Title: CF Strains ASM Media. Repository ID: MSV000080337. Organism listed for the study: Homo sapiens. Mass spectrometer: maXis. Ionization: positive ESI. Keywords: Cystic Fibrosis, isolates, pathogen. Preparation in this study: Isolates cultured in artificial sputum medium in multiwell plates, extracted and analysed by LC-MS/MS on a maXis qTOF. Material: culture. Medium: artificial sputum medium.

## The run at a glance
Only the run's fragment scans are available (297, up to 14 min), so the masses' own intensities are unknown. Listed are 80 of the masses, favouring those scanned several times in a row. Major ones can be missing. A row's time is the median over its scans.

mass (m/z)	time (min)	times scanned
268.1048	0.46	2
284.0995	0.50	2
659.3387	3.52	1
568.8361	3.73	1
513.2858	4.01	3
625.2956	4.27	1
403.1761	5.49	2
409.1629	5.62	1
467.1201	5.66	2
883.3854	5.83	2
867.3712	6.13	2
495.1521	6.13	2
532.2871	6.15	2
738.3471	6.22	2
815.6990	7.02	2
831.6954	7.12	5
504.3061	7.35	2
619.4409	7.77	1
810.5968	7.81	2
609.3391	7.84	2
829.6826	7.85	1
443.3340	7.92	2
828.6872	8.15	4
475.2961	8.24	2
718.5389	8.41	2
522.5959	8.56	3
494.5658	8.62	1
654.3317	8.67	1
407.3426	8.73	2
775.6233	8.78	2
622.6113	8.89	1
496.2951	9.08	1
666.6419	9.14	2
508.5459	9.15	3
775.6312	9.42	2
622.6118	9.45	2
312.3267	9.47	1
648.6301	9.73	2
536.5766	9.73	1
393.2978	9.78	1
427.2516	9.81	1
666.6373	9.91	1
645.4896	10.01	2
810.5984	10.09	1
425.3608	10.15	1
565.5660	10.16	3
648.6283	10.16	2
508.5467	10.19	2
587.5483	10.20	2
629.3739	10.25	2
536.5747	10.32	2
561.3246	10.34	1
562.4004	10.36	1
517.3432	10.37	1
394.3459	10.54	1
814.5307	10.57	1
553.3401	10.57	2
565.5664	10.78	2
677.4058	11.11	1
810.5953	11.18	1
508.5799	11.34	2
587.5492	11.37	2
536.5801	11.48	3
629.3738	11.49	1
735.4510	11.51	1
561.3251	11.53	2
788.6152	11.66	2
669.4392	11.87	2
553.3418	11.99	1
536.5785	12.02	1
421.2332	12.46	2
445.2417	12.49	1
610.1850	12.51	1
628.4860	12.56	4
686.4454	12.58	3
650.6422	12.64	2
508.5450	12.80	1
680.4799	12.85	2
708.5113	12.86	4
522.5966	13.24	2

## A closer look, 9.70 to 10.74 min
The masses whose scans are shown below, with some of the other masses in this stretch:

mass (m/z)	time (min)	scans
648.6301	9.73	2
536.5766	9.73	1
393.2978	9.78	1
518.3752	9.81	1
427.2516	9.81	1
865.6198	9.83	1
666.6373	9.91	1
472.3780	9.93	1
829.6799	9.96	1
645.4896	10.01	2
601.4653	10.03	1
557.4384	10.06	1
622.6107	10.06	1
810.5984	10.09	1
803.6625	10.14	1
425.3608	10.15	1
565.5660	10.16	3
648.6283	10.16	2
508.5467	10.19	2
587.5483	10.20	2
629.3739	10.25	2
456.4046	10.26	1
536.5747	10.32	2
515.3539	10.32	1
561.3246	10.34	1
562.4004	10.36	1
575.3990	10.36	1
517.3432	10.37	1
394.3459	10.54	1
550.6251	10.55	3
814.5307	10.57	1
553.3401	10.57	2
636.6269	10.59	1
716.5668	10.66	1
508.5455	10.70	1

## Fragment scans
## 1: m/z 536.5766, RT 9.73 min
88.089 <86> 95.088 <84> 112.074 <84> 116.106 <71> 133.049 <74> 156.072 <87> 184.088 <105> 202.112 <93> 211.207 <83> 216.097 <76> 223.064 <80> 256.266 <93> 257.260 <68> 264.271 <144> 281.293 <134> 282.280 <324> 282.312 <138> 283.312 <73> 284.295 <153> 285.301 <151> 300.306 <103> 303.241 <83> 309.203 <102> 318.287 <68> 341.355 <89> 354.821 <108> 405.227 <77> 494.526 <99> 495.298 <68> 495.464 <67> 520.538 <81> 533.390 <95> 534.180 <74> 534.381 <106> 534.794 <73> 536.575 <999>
Ion formula probably C36H74NO+.

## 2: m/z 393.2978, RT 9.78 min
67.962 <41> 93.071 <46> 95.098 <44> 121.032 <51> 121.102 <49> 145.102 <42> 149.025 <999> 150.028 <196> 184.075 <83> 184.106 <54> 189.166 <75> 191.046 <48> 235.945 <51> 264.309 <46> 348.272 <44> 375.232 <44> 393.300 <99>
Ion formula probably C22H42NaO4+. This spectrum alone may not be enough to confirm it.

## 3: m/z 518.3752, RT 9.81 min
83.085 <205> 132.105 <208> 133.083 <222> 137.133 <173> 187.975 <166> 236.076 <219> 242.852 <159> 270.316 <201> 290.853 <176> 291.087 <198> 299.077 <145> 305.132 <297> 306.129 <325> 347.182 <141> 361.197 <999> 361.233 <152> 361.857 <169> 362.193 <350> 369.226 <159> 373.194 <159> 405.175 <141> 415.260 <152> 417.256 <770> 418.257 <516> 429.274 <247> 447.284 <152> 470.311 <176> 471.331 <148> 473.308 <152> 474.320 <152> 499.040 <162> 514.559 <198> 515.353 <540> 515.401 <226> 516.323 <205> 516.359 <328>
By mass alone: 137.133 C10H17+, 83.085 C6H11+.

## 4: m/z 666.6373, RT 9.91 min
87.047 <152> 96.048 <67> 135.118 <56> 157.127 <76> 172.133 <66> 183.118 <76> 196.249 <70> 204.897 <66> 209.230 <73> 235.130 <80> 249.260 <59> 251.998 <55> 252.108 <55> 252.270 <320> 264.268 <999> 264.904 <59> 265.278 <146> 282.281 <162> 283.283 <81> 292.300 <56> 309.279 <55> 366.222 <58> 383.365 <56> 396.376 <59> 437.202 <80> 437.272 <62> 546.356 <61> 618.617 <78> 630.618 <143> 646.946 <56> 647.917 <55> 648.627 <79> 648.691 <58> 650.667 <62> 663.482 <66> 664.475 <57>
Likely the lipid Cer 42:1;O3 (C42H83NO4, [M+H]+).
Peak assignments:
  135.118 C10H15+
  172.133 C9H18NO2+
  183.118 C14H15+
  252.270 C17H34N+
  264.268 C18H34N+
  282.281 C18H36NO+
  292.300 C20H38N+
  309.279 C20H37O2+
  618.617 C41H80NO2+
  630.618 C42H80NO2+
  648.627 C42H82NO3+

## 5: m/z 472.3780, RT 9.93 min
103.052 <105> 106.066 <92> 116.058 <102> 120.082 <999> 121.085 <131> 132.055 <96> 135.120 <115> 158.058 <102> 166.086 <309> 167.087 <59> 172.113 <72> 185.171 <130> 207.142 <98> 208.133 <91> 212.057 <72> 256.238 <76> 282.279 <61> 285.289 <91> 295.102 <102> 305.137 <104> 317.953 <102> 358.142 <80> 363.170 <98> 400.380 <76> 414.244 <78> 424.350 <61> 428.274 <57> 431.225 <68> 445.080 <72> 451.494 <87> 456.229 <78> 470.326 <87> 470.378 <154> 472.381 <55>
Ion formula probably C30H50NO3+. A better scan would help confirm this.
Peak assignments:
  106.066 C7H8N+
  120.082 C8H10N+
  166.086 C9H12NO2+
  172.113 C12H14N+
  208.133 C12H18NO2+
  282.279 C18H36NO+
  472.381 C30H50NO3+ (precursor)

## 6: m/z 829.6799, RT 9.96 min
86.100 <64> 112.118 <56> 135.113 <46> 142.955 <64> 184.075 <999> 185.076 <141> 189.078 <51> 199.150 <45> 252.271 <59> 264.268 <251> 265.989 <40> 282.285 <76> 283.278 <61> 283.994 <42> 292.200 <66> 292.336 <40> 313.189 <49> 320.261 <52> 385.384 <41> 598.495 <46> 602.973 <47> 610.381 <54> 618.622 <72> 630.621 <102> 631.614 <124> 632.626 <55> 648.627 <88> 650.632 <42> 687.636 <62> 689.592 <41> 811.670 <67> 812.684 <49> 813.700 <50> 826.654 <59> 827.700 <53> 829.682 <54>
Ion formula probably C47H94N2O7P+.
Peak assignments:
  135.113 C5H15N2O2+
  199.150 C15H19+
  252.271 C17H34N+
  264.268 C18H34N+
  320.261 C20H34NO2+
  385.384 C28H49+
  598.495 C35H69NO4P+
  618.622 C41H80NO2+
  630.621 C42H80NO2+
  648.627 C42H82NO3+
  689.592 C39H82N2O5P+
  811.670 C47H92N2O6P+
  829.682 C47H94N2O7P+ (precursor)

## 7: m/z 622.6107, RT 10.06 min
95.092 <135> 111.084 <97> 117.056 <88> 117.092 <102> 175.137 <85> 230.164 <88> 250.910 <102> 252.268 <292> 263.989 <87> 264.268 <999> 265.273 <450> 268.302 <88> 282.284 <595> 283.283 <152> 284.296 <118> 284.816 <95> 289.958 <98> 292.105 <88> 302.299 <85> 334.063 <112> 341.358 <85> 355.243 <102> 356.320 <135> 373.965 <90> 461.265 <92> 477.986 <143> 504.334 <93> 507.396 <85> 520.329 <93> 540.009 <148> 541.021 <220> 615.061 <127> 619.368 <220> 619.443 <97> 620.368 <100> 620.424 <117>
Likely the lipid Cer 40:1;O2 (C40H79NO3, [M+H]+).

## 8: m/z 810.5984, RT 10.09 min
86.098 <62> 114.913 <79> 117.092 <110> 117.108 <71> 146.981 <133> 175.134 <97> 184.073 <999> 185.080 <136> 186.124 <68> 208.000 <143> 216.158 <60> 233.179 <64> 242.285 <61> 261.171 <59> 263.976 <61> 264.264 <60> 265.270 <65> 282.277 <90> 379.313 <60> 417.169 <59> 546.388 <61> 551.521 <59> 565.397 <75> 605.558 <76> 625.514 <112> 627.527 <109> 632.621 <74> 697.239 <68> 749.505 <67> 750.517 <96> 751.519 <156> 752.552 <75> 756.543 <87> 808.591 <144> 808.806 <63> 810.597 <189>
Ion C46H85NO8P+, likely [M+H]+ of C46H84NO8P; structure open. Likely class: Glycerophospholipids.
Peak assignments:
  117.092 C6H13O2+
  175.134 C9H19O3+
  184.073 C5H15NO4P+
  185.080 C9H13O4+
  208.000 C5H7NO6P+
  216.158 C11H22NO3+
  242.285 C16H36N+
  261.171 C13H25O5+
  282.277 C18H36NO+
  546.388 C29H57NO6P+
  551.521 C39H67O+
  625.514 C34H74O7P+
  810.597 C46H85NO8P+ (precursor)

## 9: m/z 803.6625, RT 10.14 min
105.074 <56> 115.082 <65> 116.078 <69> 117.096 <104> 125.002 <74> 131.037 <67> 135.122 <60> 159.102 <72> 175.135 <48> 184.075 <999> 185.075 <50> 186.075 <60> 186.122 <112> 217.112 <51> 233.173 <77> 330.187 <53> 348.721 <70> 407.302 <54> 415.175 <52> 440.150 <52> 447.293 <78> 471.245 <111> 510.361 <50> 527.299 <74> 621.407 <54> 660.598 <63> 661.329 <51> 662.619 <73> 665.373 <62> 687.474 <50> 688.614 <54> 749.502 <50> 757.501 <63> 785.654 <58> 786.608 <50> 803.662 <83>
Tentatively the lipid SM 40:1;O3 (C45H91N2O7P, [M+H]+).
Peak assignments:
  159.102 C8H15O3+
  186.075 C8H12NO4+
  662.619 C39H85NO4P+
  785.654 C45H90N2O6P+
  803.662 C45H92N2O7P+ (precursor)

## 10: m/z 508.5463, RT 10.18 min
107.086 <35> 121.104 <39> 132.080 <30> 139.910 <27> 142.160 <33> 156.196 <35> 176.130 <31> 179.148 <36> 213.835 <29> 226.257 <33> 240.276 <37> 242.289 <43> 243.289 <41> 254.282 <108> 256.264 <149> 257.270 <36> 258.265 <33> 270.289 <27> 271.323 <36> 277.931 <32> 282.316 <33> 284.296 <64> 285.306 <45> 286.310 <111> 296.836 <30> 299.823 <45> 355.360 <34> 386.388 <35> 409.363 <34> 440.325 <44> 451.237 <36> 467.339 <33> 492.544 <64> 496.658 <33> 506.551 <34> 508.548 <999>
Ion formula probably C34H70NO+. A better scan would help confirm this.

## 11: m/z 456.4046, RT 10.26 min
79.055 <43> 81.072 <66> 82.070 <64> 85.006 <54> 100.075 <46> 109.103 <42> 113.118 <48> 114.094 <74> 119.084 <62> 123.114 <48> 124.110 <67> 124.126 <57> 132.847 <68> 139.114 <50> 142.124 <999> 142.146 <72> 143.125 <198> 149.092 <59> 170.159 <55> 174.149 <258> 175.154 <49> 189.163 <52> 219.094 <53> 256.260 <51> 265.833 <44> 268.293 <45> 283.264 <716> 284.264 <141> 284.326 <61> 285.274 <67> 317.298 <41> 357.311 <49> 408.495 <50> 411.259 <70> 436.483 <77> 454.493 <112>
The ion is C27H54NO4+.

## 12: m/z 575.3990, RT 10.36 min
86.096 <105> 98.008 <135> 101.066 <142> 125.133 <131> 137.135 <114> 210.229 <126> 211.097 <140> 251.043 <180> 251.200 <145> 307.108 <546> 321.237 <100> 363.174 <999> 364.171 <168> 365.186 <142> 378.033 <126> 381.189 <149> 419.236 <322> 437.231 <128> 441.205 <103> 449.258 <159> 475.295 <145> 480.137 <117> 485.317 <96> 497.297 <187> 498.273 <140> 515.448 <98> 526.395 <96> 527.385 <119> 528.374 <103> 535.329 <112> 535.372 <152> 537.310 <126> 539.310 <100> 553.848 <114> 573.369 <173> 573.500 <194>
By mass alone: 125.133 C9H17+, 86.096 C5H12N+.

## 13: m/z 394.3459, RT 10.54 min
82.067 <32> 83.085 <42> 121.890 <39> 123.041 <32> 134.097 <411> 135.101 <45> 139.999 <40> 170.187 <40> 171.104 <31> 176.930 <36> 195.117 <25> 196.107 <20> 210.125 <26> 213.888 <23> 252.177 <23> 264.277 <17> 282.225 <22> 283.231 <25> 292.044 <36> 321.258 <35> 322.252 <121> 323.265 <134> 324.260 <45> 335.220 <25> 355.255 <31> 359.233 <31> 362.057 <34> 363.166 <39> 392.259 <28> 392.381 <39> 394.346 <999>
Ion C28H44N+, likely [M+H]+ of C28H43N; structure open.
Peak assignments:
  83.085 C6H11+
  134.097 C9H12N+
  195.117 C15H15+
  321.258 C24H33+
  322.252 C23H32N+
  394.346 C28H44N+ (precursor)

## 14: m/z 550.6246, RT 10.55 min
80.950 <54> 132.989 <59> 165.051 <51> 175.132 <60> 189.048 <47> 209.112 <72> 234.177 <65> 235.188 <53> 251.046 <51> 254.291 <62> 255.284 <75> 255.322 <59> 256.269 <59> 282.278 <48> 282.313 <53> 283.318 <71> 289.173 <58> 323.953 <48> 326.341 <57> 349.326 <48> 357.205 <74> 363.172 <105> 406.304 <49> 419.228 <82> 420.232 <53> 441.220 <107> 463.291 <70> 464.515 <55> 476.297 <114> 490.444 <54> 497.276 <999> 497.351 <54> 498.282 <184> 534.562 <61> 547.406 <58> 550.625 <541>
Ion formula probably C38H80N+. A better scan would help confirm this. Much of the strong signal is not assigned to this ion.

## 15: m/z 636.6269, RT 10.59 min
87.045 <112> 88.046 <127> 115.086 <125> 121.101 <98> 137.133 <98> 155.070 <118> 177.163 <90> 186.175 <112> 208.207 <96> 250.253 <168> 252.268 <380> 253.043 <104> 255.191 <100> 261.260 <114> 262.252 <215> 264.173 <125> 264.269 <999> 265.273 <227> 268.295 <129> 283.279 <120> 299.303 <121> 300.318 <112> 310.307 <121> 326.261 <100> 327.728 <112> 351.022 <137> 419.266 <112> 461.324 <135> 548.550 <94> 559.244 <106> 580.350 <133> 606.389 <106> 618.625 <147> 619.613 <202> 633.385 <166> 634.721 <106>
Likely the lipid Cer 41:1;O2 (C41H81NO3, [M+H]+). Much of the strong signal is not assigned to this ion.

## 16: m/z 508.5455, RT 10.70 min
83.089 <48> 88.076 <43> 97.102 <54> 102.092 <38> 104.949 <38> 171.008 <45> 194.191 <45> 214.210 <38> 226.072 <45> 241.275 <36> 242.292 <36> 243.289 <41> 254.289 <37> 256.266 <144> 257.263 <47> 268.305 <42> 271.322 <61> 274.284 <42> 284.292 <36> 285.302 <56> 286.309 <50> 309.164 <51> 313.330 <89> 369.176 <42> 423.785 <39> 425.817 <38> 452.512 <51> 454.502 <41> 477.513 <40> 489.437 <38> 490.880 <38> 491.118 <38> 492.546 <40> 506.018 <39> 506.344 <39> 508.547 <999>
Ion formula probably C34H70NO+.

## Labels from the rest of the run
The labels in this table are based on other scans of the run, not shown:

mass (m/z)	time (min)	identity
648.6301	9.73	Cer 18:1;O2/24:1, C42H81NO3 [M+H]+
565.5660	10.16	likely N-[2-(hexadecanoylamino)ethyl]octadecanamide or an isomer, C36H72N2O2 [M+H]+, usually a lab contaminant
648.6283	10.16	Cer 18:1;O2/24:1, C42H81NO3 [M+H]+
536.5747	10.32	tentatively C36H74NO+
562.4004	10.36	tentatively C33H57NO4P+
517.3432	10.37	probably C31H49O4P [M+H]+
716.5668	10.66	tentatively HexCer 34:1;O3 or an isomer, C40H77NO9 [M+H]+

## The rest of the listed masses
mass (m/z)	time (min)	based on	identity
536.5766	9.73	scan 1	tentatively C36H74NO+
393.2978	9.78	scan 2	tentatively C22H42NaO4+
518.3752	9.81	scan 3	not assigned
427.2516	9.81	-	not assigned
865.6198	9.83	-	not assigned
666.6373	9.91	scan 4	likely Cer 42:1;O3, C42H83NO4 [M+H]+
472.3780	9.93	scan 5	tentatively C30H50NO3+
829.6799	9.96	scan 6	tentatively C47H94N2O7P+
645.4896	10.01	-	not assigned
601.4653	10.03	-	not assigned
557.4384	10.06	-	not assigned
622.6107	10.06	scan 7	likely Cer 40:1;O2, C40H79NO3 [M+H]+
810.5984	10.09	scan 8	probably C46H84NO8P [M+H]+
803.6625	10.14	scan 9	tentatively SM 40:1;O3, C45H91N2O7P [M+H]+
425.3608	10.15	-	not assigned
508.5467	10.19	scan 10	tentatively C34H70NO+
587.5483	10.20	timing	probably [M+Na]+ of the molecule that gives 565.5660 (likely N-[2-(hexadecanoylamino)ethyl]octadecanamide or an isomer), usually a lab contaminant
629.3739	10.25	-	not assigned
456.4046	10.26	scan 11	probably C27H54NO4+
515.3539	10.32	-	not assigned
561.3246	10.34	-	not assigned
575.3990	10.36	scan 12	not assigned
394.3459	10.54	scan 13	probably C28H43N [M+H]+
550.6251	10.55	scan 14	tentatively C38H80N+ (the spectrum may be mixed)
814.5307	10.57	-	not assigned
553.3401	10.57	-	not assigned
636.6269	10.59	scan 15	likely Cer 41:1;O2, C41H81NO3 [M+H]+ (the spectrum may be mixed)
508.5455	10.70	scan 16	tentatively C34H70NO+

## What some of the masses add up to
- At 10.16 min, 2 masses probably come from one molecule, likely N-[2-(hexadecanoylamino)ethyl]octadecanamide or an isomer (C36H72N2O2), usually a lab contaminant: 565.5660 [M+H]+ and 587.5483 [M+Na]+.